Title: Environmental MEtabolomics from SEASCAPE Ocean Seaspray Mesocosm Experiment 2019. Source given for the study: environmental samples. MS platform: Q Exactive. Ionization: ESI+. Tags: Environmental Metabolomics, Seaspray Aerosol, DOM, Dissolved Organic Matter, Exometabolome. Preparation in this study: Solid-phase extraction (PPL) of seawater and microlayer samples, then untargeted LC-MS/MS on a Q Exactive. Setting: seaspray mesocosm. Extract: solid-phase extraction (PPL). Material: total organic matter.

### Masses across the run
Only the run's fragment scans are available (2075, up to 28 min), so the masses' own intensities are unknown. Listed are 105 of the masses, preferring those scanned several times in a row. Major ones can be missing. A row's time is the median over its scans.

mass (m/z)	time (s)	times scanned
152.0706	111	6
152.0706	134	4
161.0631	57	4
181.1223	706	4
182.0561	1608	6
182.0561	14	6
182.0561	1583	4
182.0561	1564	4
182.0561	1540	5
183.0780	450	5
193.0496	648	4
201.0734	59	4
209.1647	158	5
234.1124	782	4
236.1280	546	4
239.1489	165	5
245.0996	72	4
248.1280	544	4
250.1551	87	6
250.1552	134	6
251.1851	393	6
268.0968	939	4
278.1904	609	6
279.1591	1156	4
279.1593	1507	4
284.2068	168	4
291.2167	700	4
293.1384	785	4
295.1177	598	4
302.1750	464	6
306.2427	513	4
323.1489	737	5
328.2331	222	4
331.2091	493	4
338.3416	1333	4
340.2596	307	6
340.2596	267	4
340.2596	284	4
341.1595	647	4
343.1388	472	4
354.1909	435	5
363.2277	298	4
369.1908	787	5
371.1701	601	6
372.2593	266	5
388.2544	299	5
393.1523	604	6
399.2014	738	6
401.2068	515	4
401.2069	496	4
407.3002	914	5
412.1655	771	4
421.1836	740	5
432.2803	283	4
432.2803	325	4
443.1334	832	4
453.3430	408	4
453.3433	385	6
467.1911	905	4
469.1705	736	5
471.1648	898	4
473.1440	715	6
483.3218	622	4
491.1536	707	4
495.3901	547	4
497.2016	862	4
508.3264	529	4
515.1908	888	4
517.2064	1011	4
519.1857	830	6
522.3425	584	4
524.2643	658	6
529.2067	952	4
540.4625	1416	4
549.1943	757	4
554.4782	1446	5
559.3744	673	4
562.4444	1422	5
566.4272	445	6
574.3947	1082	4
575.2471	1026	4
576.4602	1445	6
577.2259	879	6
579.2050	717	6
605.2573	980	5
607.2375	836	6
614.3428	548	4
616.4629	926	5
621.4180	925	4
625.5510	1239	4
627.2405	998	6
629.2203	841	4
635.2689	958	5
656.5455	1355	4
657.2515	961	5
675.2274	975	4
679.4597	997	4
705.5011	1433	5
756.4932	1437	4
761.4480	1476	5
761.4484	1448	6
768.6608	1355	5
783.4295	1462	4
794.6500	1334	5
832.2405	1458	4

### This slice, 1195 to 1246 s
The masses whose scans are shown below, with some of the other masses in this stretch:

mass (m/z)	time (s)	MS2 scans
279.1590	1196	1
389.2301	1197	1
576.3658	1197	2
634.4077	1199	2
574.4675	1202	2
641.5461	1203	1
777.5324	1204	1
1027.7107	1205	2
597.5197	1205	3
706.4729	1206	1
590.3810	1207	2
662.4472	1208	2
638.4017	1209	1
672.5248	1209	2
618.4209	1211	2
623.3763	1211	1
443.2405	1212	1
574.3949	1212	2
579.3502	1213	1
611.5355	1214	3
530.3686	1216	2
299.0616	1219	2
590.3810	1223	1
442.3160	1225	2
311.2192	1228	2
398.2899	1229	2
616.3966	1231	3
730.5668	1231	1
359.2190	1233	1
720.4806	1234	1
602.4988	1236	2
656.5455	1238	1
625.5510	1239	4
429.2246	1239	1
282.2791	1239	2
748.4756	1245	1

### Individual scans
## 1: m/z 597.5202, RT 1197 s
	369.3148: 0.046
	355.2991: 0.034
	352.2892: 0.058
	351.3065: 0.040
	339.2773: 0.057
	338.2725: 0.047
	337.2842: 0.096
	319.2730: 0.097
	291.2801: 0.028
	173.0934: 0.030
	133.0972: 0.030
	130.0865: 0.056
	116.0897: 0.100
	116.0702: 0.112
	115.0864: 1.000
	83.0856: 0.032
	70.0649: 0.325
C35H69N2O5+; most likely C35H68N2O5 as [M+H]+. No structure assigned. Confidence 0.98. Class: Carboxylic acids and derivatives.
Peak formulas, by exact mass:
337.2842 C20H37N2O2+
130.0865 C6H12NO2+
116.0702 C5H10NO2+
115.0864 C5H11N2O+
70.0649 C4H8N+
Chance of each structure for C35H68N2O5 [M+H]+:
CCCCCCCCCCCCC(CC(=O)NC(CCCN)C(=O)O)OC(=O)CCCCCCCCCCCC(C)C (in silico) 10%
CC(C)CCCCCCCCCCCC(=O)OC(CCCCCCCCCC(C)C)CC(=O)NC(CCCN)C(=O)O (in silico) 5%
CCCCCCCCCCCCCCC(=O)OC(CCCCCCC)CCCCCCC(=O)NC(CCCN)C(=O)O 3%
5-amino-2-(9-undecanoyloxynonadecanoylamino)pentanoic acid, CCCCCCCCCCC(=O)OC(CCCCCCCCCC)CCCCCCCC(=O)NC(CCCN)C(=O)O 3%
none of these 79%

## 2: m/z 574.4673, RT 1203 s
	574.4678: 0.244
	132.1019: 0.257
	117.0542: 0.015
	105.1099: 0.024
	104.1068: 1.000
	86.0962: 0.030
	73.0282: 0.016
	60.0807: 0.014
Ion formula C32H64NO7+; adduct and structure open. Confidence 0.91. Class: Organonitrogen compounds.
Peak formulas, by exact mass:
574.4678 precursor
132.1019 C6H14NO2+
104.1068 C5H14NO+

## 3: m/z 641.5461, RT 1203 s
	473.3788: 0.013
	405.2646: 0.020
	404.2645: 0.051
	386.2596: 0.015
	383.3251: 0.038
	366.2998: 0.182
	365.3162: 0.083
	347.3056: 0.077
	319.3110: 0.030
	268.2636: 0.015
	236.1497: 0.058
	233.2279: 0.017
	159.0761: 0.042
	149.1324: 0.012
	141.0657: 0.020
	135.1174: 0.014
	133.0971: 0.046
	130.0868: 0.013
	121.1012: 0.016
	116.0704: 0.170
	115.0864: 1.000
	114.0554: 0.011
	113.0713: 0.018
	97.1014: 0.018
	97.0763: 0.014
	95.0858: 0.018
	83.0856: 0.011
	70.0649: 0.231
C37H73N2O6+; most likely C37H72N2O6 as [M+H]+. No structure assigned. Confidence 0.91. Class: Carboxylic acids and derivatives.
Peak formulas, by exact mass:
366.2998 C22H40NO3+
365.3162 C22H41N2O2+
347.3056 C22H39N2O+
236.1497 C10H22NO5+
159.0761 C6H11N2O3+
133.0971 C5H13N2O2+
116.0704 C5H10NO2+
115.0864 C5H11N2O+
70.0649 C4H8N+
Chance of each structure for C37H72N2O6 [M+H]+:
CC(C)CCCCCCCCCCCC(CC(=O)NC(CCCN)C(=O)O)OC(=O)CC(O)CCCCCCCCCC(C)C (in silico) 12%
CC(C)CCCCCCCCCCCC(O)CC(=O)NC(CCCN)C(=O)OC(CCCCCCCCCC(C)C)CC(=O)O (in silico) 4%
none of these 84%

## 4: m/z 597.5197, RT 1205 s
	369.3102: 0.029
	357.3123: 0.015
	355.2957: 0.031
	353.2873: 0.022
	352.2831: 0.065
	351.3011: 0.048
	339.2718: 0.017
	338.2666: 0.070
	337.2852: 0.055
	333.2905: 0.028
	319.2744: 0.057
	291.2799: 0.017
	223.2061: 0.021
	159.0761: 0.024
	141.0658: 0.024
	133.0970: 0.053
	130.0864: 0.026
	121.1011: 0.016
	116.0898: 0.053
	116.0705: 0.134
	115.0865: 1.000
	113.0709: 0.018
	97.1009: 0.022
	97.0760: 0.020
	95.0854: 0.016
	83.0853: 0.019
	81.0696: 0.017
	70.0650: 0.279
C35H69N2O5+; most likely C35H68N2O5 as [M+H]+. No structure assigned. Confidence 0.99. Class: Carboxylic acids and derivatives.
Peak formulas, by exact mass:
351.3011 C21H39N2O2+
337.2852 C20H37N2O2+
319.2744 C20H35N2O+
133.0970 C5H13N2O2+
116.0705 C5H10NO2+
115.0865 C5H11N2O+
70.0650 C4H8N+
Chance of each structure for C35H68N2O5 [M+H]+:
CCCCCCCCCCCCC(CC(=O)NC(CCCN)C(=O)O)OC(=O)CCCCCCCCCCCC(C)C (in silico) 10%
CC(C)CCCCCCCCCCCC(=O)OC(CCCCCCCCCC(C)C)CC(=O)NC(CCCN)C(=O)O (in silico) 5%
CCCCCCCCCCCCCCC(=O)OC(CCCCCCC)CCCCCCC(=O)NC(CCCN)C(=O)O 3%
5-amino-2-(9-undecanoyloxynonadecanoylamino)pentanoic acid, CCCCCCCCCCC(=O)OC(CCCCCCCCCC)CCCCCCCC(=O)NC(CCCN)C(=O)O 3%
none of these 79%

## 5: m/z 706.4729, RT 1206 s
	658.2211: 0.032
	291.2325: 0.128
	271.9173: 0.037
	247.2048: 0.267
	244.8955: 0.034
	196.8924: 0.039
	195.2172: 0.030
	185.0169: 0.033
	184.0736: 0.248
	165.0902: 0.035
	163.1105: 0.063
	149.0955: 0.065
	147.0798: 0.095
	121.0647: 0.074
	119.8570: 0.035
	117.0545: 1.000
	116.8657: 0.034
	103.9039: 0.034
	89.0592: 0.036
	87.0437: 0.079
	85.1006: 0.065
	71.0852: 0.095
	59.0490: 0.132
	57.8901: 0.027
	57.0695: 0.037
Tentatively CCCCCCCCCc1ccc(OCCOCCOCCOCCOCCOCCOCCOCCOCCOCC(=O)OC)cc1 (C36H64O12, [M+NH4]+). Confidence 0.62. Class: Phenol ethers.
Peak formulas, by exact mass:
291.2325 C19H31O2+
247.2048 C17H27O+
149.0955 C10H13O+
147.0798 C10H11O+
121.0647 C8H9O+
117.0545 C5H9O3+
87.0437 C4H7O2+
85.1006 C6H13+
71.0852 C5H11+
59.0490 C3H7O+
Chance of each structure for C36H64O12 [M+NH4]+:
CCCCCCCCCc1ccc(OCCOCCOCCOCCOCCOCCOCCOCCOCCOCC(=O)OC)cc1 62%
CCCCCCCCCc1ccc(OCCOCCOCCOCCOCCOCCOCCOCCOCCOCCC(=O)O)cc1 6%
none of these 32%

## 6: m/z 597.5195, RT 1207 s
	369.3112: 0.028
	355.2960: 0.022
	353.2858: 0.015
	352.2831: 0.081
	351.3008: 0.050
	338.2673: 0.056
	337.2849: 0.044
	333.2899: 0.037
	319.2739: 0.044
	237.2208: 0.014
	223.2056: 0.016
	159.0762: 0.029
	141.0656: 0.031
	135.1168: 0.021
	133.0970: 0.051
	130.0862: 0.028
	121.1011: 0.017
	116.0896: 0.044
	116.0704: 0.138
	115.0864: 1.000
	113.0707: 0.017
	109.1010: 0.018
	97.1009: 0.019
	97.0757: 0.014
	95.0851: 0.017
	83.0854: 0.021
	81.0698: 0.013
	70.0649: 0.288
C35H69N2O5+; most likely C35H68N2O5 as [M+H]+. No structure assigned. Confidence 0.99. Class: Carboxylic acids and derivatives.
Peak formulas, by exact mass:
351.3008 C21H39N2O2+
337.2849 C20H37N2O2+
319.2739 C20H35N2O+
133.0970 C5H13N2O2+
116.0704 C5H10NO2+
115.0864 C5H11N2O+
70.0649 C4H8N+
Chance of each structure for C35H68N2O5 [M+H]+:
CCCCCCCCCCCCC(CC(=O)NC(CCCN)C(=O)O)OC(=O)CCCCCCCCCCCC(C)C (in silico) 10%
CC(C)CCCCCCCCCCCC(=O)OC(CCCCCCCCCC(C)C)CC(=O)NC(CCCN)C(=O)O (in silico) 5%
CCCCCCCCCCCCCCC(=O)OC(CCCCCCC)CCCCCCC(=O)NC(CCCN)C(=O)O 3%
5-amino-2-(9-undecanoyloxynonadecanoylamino)pentanoic acid, CCCCCCCCCCC(=O)OC(CCCCCCCCCC)CCCCCCCC(=O)NC(CCCN)C(=O)O 3%
none of these 79%

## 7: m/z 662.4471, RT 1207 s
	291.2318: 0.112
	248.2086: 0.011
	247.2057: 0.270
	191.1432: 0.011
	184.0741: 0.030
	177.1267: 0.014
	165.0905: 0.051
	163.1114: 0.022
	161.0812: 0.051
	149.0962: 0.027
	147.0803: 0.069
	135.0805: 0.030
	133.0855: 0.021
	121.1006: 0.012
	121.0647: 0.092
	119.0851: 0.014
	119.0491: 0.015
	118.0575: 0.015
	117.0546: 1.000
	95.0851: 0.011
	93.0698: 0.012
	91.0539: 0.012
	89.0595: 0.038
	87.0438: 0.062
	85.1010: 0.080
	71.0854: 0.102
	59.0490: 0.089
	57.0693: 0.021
Tentatively CCCCCCCCCc1ccc(OCCOCCOCCOCCOCCOCCOCCOCCOCC(=O)OC)cc1 or a related isomer (C34H60O11, [M+NH4]+). Confidence 0.53.
Peak formulas, by exact mass:
291.2318 C19H31O2+
247.2057 C17H27O+
165.0905 C10H13O2+
161.0812 C7H13O4+
147.0803 C10H11O+
121.0647 C8H9O+
117.0546 C5H9O3+
87.0438 C4H7O2+
85.1010 C6H13+
71.0854 C5H11+
59.0490 C3H7O+
Chance of each structure for C34H60O11 [M+NH4]+:
CCCCCCCCCc1ccc(OCCOCCOCCOCCOCCOCCOCCOCCOCC(=O)OC)cc1 40%
CCCCCCCCCc1ccc(OCCOCCOCCOCCOCCOCCOCCOCCOCCC(=O)O)cc1 5%
CCC(C)(C)CC(C)(C)c1ccc(OCCOCCOCCOCCOCCOCCOCCOCCOCC(=O)OC)cc1 (in silico) 3%
none of these 52%

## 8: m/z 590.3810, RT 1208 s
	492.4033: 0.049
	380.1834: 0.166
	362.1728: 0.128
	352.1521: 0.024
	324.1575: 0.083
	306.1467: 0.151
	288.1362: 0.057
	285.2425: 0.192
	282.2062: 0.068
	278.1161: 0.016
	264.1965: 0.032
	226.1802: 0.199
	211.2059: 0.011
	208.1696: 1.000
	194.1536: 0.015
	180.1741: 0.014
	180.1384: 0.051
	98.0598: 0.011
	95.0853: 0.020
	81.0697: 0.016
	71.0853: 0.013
Candidate ion formulas, none certain: C30H57NO8P+ 0.39. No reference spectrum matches.

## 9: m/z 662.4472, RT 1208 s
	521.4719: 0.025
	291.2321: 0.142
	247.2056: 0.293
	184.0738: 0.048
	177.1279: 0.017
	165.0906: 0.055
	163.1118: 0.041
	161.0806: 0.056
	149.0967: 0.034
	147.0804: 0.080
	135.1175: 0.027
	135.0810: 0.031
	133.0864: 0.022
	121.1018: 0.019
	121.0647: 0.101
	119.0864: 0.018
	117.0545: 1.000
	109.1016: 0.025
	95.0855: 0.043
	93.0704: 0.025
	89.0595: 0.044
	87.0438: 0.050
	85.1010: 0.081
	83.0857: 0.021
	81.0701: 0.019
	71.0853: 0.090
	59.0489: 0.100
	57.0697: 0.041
Tentatively CCCCCCCCCc1ccc(OCCOCCOCCOCCOCCOCCOCCOCCOCC(=O)OC)cc1 or a related isomer (C34H60O11, [M+NH4]+). Confidence 0.53.
Peak formulas, by exact mass:
291.2321 C19H31O2+
247.2056 C17H27O+
165.0906 C10H13O2+
163.1118 C11H15O+
161.0806 C7H13O4+
147.0804 C10H11O+
121.0647 C8H9O+
117.0545 C5H9O3+
95.0855 C7H11+
89.0595 C4H9O2+
87.0438 C4H7O2+
85.1010 C6H13+
71.0853 C5H11+
59.0489 C3H7O+
57.0697 C4H9+
Chance of each structure for C34H60O11 [M+NH4]+:
CCCCCCCCCc1ccc(OCCOCCOCCOCCOCCOCCOCCOCCOCC(=O)OC)cc1 40%
CCCCCCCCCc1ccc(OCCOCCOCCOCCOCCOCCOCCOCCOCCC(=O)O)cc1 5%
CCC(C)(C)CC(C)(C)c1ccc(OCCOCCOCCOCCOCCOCCOCCOCCOCC(=O)OC)cc1 (in silico) 3%
none of these 52%

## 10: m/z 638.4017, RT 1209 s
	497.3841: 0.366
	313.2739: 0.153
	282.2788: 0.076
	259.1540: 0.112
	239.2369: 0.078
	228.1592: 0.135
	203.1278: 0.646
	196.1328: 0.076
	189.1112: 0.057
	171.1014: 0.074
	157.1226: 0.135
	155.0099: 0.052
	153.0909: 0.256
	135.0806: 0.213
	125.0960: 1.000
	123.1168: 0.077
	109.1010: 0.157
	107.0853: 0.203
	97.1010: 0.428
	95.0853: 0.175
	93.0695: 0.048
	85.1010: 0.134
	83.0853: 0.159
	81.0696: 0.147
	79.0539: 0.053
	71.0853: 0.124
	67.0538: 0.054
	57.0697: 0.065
A weak lead: PE 26:1;O2, C31H60NO10P, [M+H]+. Confidence 0.92.
Peak formulas, by exact mass:
497.3841 C29H53O6+
313.2739 C19H37O3+
282.2788 C18H36NO+
259.1540 C13H23O5+
239.2369 C16H31O+
228.1592 C12H22NO3+
203.1278 C10H19O4+
196.1328 C11H18NO2+
189.1112 C9H17O4+
171.1014 C9H15O3+
157.1226 C9H17O2+
155.0099 C3H8O5P+
153.0909 C9H13O2+
135.0806 C9H11O+
125.0960 C8H13O+
123.1168 C9H15+
109.1010 C8H13+
107.0853 C8H11+
97.1010 C7H13+
95.0853 C7H11+
93.0695 C7H9+
85.1010 C6H13+
83.0853 C6H11+
81.0696 C6H9+
79.0539 C6H7+
71.0853 C5H11+
67.0538 C5H7+
57.0697 C4H9+

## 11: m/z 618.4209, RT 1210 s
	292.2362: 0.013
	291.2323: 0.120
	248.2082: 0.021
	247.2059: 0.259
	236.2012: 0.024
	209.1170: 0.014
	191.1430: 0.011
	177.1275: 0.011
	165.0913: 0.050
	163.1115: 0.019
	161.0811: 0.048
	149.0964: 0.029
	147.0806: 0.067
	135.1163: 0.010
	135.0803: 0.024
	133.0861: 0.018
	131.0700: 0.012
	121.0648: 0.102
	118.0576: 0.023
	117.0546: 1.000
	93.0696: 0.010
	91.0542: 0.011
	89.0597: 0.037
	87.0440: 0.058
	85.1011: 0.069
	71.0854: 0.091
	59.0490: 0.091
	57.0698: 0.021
Tentatively CCCCCCCCCc1ccc(OCCOCCOCCOCCOCCOCCOCCOCC(=O)OC)cc1 or a related isomer (C32H56O10, [M+NH4]+). Confidence 0.53. Class: Phenol ethers.
Peak formulas, by exact mass:
291.2323 C19H31O2+
247.2059 C17H27O+
165.0913 C10H13O2+
161.0811 C7H13O4+
147.0806 C10H11O+
121.0648 C8H9O+
117.0546 C5H9O3+
87.0440 C4H7O2+
85.1011 C6H13+
71.0854 C5H11+
59.0490 C3H7O+
Chance of each structure for C32H56O10 [M+NH4]+:
CCCCCCCCCc1ccc(OCCOCCOCCOCCOCCOCCOCCOCC(=O)OC)cc1 35%
CCCCCCCCCc1ccc(OCCOCCOCCOCCOCCOCCOCCOCCC(=O)O)cc1 7%
none of these 58%

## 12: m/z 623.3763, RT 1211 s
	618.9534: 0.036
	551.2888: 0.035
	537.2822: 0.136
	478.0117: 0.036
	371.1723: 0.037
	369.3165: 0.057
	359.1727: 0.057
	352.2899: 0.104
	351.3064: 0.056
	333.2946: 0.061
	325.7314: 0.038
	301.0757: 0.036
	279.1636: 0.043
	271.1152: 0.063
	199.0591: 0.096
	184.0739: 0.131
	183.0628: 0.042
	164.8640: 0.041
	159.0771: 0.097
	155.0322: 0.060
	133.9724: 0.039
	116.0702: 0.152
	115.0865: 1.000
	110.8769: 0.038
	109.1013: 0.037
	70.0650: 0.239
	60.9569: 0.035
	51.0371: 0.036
Appears at about the same time as scan 11, and together they fit one molecule, C32H56O10, as [M+NH4]+ there and [M+Na]+ here. From this scan alone: Fragments with one fitting formula: 116.0702 C5H10NO2+, 115.0865 C5H11N2O+, 70.0650 C4H8N+. Possible markers: 70.0650 (proline immonium). No confident formula. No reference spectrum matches.

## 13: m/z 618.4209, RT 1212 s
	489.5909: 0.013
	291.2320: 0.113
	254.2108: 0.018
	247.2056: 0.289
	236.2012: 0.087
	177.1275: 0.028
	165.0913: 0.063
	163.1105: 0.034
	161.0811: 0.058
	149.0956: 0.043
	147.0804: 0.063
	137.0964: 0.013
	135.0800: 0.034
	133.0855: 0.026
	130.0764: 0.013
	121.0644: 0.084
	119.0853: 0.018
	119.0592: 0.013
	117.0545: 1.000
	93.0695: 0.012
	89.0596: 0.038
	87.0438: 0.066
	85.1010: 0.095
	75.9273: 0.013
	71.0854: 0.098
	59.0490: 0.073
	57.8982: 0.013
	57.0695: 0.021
Tentatively CCCCCCCCCc1ccc(OCCOCCOCCOCCOCCOCCOCCOCC(=O)OC)cc1 or a related isomer (C32H56O10, [M+NH4]+). Confidence 0.53. Class: Phenol ethers.
Peak formulas, by exact mass:
291.2320 C19H31O2+
247.2056 C17H27O+
236.2012 C15H26NO+
165.0913 C10H13O2+
161.0811 C7H13O4+
149.0956 C10H13O+
147.0804 C10H11O+
121.0644 C8H9O+
117.0545 C5H9O3+
87.0438 C4H7O2+
85.1010 C6H13+
71.0854 C5H11+
59.0490 C3H7O+
Chance of each structure for C32H56O10 [M+NH4]+:
CCCCCCCCCc1ccc(OCCOCCOCCOCCOCCOCCOCCOCC(=O)OC)cc1 35%
CCCCCCCCCc1ccc(OCCOCCOCCOCCOCCOCCOCCOCCC(=O)O)cc1 7%
none of these 58%

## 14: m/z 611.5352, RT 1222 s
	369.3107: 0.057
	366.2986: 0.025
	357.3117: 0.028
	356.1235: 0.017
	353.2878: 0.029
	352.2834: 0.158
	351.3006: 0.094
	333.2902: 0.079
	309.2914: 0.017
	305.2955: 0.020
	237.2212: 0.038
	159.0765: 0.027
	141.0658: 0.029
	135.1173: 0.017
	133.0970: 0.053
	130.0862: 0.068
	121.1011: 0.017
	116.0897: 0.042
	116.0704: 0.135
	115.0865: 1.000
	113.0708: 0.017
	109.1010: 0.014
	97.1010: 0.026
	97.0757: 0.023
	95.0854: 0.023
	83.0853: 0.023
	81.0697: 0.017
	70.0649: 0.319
Level 3: related to the [M+H]+ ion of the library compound, CCCCCCCCCCCCCCC(=O)OC(CCCCCCC)CCCCCCC(=O)NC(CCCN)C(=O)O, with +CH2 (+14.0157 Da). So [M+H]+ of C36H70N2O5. The link is tentative.
Peak formulas, by exact mass:
369.3107 C21H41N2O3+
357.3117 C20H41N2O3+
351.3006 C21H39N2O2+
333.2902 C21H37N2O+
237.2212 C16H29O+
159.0765 C6H11N2O3+
141.0658 C6H9N2O2+
133.0970 C5H13N2O2+
130.0862 C6H12NO2+
116.0704 C5H10NO2+
115.0865 C5H11N2O+
70.0649 C4H8N+

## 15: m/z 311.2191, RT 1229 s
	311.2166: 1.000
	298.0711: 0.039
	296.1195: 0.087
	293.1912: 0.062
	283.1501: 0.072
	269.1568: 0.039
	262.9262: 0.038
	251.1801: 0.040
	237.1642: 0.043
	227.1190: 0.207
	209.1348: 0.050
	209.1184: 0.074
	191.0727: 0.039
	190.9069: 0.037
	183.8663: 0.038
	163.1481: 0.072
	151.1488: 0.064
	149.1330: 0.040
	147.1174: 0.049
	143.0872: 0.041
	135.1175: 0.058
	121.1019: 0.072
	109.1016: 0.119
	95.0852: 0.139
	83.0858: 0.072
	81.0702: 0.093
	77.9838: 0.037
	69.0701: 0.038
Ion formula C16H32NaO4+; adduct and structure open. A better scan would help confirm this.

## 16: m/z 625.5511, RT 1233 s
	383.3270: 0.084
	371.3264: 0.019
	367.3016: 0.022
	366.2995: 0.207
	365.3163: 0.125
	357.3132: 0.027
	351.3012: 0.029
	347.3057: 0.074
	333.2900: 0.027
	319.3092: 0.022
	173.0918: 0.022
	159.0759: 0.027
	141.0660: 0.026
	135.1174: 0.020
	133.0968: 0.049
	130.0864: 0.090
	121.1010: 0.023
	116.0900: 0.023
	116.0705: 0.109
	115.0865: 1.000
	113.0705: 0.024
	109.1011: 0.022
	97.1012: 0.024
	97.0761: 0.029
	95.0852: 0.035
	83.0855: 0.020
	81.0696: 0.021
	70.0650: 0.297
C37H73N2O5+; most likely C37H72N2O5 as [M+H]+. No structure assigned. Confidence 0.98. Class: Carboxylic acids and derivatives.
Peak formulas, by exact mass:
383.3270 C22H43N2O3+
366.2995 C22H40NO3+
365.3163 C22H41N2O2+
133.0968 C5H13N2O2+
130.0864 C6H12NO2+
116.0705 C5H10NO2+
115.0865 C5H11N2O+
70.0650 C4H8N+
Chance of each structure for C37H72N2O5 [M+H]+:
Ornithine-containing lipid, CC(C)CCCCCCCCCCCC(=O)OC(CCCCCCCCCCCC(C)C)CC(=O)NC(CCCN)C(=O)O 15%
CCCCCCCCCCCCCCC(CC(=O)NC(CCCN)C(=O)O)OC(=O)CCCCCCCCCCCC(C)C (in silico) 6%
CCCCCCCCCCCCCCC(=O)OC(CCCCCCCCCCCCCC)CC(=O)NC(CCCN)C(=O)O (in silico) 3%
none of these 76%

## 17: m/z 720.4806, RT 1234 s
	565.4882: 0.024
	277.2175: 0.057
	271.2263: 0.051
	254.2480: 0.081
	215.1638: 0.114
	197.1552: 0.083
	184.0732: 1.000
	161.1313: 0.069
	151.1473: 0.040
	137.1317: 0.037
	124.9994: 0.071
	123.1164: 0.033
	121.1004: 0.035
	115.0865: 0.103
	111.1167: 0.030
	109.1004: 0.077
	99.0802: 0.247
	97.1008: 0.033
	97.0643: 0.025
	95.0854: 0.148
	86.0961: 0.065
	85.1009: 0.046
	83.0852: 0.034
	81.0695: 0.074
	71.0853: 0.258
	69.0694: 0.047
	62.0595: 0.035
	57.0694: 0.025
Probably PS 31:1, C37H70NO10P, as [M+H]+. Confidence 0.75.
Peak formulas, by exact mass:
271.2263 C16H31O3+
254.2480 C16H32NO+
215.1638 C12H23O3+
184.0732 C5H15NO4P+
124.9994 C2H6O4P+
109.1004 C8H13+
99.0802 C6H11O+
95.0854 C7H11+
86.0961 C5H12N+
85.1009 C6H13+
81.0695 C6H9+
71.0853 C5H11+
69.0694 C5H9+

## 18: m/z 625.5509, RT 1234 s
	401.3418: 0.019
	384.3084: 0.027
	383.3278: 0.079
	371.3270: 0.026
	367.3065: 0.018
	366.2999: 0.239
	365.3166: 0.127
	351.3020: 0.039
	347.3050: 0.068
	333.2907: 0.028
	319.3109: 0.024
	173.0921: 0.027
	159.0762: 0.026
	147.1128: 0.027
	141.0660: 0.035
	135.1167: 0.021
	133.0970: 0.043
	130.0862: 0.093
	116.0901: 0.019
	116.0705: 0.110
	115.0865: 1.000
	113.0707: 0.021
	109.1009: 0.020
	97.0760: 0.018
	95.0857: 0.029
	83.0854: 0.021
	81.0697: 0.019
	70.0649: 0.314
C37H73N2O5+; most likely C37H72N2O5 as [M+H]+. No structure assigned. Confidence 0.97.
Peak formulas, by exact mass:
366.2999 C22H40NO3+
365.3166 C22H41N2O2+
133.0970 C5H13N2O2+
130.0862 C6H12NO2+
116.0705 C5H10NO2+
115.0865 C5H11N2O+
70.0649 C4H8N+
Chance of each structure for C37H72N2O5 [M+H]+:
Ornithine-containing lipid, CC(C)CCCCCCCCCCCC(=O)OC(CCCCCCCCCCCC(C)C)CC(=O)NC(CCCN)C(=O)O 13%
none of these 87%

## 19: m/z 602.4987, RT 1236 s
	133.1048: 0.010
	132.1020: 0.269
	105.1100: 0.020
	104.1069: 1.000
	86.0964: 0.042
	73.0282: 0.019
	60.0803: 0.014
Tentative composition C34H68NO7+. Confidence 0.67.
Peak formulas, by exact mass:
132.1020 C6H14NO2+
104.1069 C5H14NO+
86.0964 C5H12N+

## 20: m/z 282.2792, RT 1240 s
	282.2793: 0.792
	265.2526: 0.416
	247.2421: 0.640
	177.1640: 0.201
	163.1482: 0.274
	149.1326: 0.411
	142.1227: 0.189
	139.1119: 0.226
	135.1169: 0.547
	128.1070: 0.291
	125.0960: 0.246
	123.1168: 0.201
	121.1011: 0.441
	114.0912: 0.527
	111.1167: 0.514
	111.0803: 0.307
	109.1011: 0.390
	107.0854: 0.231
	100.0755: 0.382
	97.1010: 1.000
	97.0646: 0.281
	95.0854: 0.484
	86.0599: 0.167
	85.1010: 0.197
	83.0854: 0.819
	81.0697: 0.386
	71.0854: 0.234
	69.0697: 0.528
A weak lead: FA 18:1 amide, C18H35NO, [M+H]+. Confidence 0.52.
Peak formulas, by exact mass:
282.2793 precursor
265.2526 C18H33O+
247.2421 C18H31+
149.1326 C11H17+
142.1227 C8H16NO+
139.1119 C9H15O+
135.1169 C10H15+
128.1070 C7H14NO+
125.0960 C8H13O+
123.1168 C9H15+
121.1011 C9H13+
114.0912 C6H12NO+
111.1167 C8H15+
111.0803 C7H11O+
109.1011 C8H13+
107.0854 C8H11+
100.0755 C5H10NO+
97.1010 C7H13+
97.0646 C6H9O+
95.0854 C7H11+
86.0599 C4H8NO+
85.1010 C6H13+
83.0854 C6H11+
81.0697 C6H9+
71.0854 C5H11+
69.0697 C5H9+

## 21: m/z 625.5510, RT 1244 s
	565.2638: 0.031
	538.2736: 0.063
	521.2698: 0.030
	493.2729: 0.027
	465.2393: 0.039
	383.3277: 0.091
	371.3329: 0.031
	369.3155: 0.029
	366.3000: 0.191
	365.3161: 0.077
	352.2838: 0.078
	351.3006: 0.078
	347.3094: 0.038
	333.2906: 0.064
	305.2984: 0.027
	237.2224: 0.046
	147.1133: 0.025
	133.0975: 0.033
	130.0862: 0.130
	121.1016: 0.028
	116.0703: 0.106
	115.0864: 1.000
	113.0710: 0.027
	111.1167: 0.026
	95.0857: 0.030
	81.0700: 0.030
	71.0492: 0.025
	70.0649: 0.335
C37H73N2O5+; most likely C37H72N2O5 as [M+H]+. No structure assigned. Confidence 0.95. Class: Carboxylic acids and derivatives.
Peak formulas, by exact mass:
383.3277 C22H43N2O3+
366.3000 C22H40NO3+
365.3161 C22H41N2O2+
352.2838 C21H38NO3+
351.3006 C21H39N2O2+
333.2906 C21H37N2O+
130.0862 C6H12NO2+
116.0703 C5H10NO2+
115.0864 C5H11N2O+
70.0649 C4H8N+
Chance of each structure for C37H72N2O5 [M+H]+:
Ornithine-containing lipid, CC(C)CCCCCCCCCCCC(=O)OC(CCCCCCCCCCCC(C)C)CC(=O)NC(CCCN)C(=O)O 14%
CCCCCCCCCCCCCCCC(=O)OC(CCCCCCCC)CCCCCCC(=O)NC(CCCN)C(=O)O 4%
none of these 82%

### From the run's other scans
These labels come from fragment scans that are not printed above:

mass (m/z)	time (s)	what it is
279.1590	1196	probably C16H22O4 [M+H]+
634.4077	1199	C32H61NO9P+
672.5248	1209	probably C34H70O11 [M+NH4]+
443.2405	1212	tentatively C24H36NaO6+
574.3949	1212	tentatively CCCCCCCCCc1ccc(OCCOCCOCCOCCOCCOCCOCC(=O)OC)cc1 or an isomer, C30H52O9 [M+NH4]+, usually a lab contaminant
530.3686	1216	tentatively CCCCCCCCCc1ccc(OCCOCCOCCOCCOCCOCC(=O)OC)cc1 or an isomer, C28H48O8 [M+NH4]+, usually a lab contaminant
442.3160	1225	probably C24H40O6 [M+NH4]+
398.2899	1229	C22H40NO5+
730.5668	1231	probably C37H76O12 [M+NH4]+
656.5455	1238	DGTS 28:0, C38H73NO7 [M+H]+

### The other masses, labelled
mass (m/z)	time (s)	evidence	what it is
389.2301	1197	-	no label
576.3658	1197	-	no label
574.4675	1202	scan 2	C32H64NO7+
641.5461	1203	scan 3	probably C37H72N2O6 [M+H]+
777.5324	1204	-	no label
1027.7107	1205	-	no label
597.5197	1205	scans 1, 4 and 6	probably C35H68N2O5 [M+H]+
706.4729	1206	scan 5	tentatively CCCCCCCCCc1ccc(OCCOCCOCCOCCOCCOCCOCCOCCOCCOCC(=O)OC)cc1, C36H64O12 [M+NH4]+, usually a lab contaminant
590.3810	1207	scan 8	no label
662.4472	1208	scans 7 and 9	tentatively CCCCCCCCCc1ccc(OCCOCCOCCOCCOCCOCCOCCOCCOCC(=O)OC)cc1 or an isomer, C34H60O11 [M+NH4]+, usually a lab contaminant
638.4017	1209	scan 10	tentatively PE 26:1;O2, C31H60NO10P [M+H]+
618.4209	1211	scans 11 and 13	tentatively CCCCCCCCCc1ccc(OCCOCCOCCOCCOCCOCCOCCOCC(=O)OC)cc1 or an isomer, C32H56O10 [M+NH4]+, usually a lab contaminant
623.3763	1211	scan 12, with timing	probably [M+Na]+ of the molecule that gives 618.4209 (C32H56O10), usually a lab contaminant
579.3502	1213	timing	probably [M+Na]+ of the molecule that gives 574.3949 (C30H52O9), usually a lab contaminant
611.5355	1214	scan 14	probably C36H70N2O5 [M+H]+
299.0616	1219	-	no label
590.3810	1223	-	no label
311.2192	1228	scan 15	probably C16H32NaO4+
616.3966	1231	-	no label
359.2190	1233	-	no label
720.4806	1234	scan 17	likely PS 31:1, C37H70NO10P [M+H]+
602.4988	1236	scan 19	tentatively C34H68NO7+
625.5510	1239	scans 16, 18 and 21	probably C37H72N2O5 [M+H]+
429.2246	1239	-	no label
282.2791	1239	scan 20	tentatively FA 18:1 amide, C18H35NO [M+H]+, usually a lab contaminant
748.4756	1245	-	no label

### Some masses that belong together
- At 1211 s, 2 masses probably come from one molecule, tentatively CCCCCCCCCc1ccc(OCCOCCOCCOCCOCCOCCOCCOCC(=O)OC)cc1 or an isomer (C32H56O10), usually a lab contaminant: 618.4209 [M+NH4]+ and 623.3763 [M+Na]+.
- At 1212 s, 2 masses probably come from one molecule, tentatively CCCCCCCCCc1ccc(OCCOCCOCCOCCOCCOCCOCC(=O)OC)cc1 or an isomer (C30H52O9), usually a lab contaminant: 574.3949 [M+NH4]+ and 579.3502 [M+Na]+.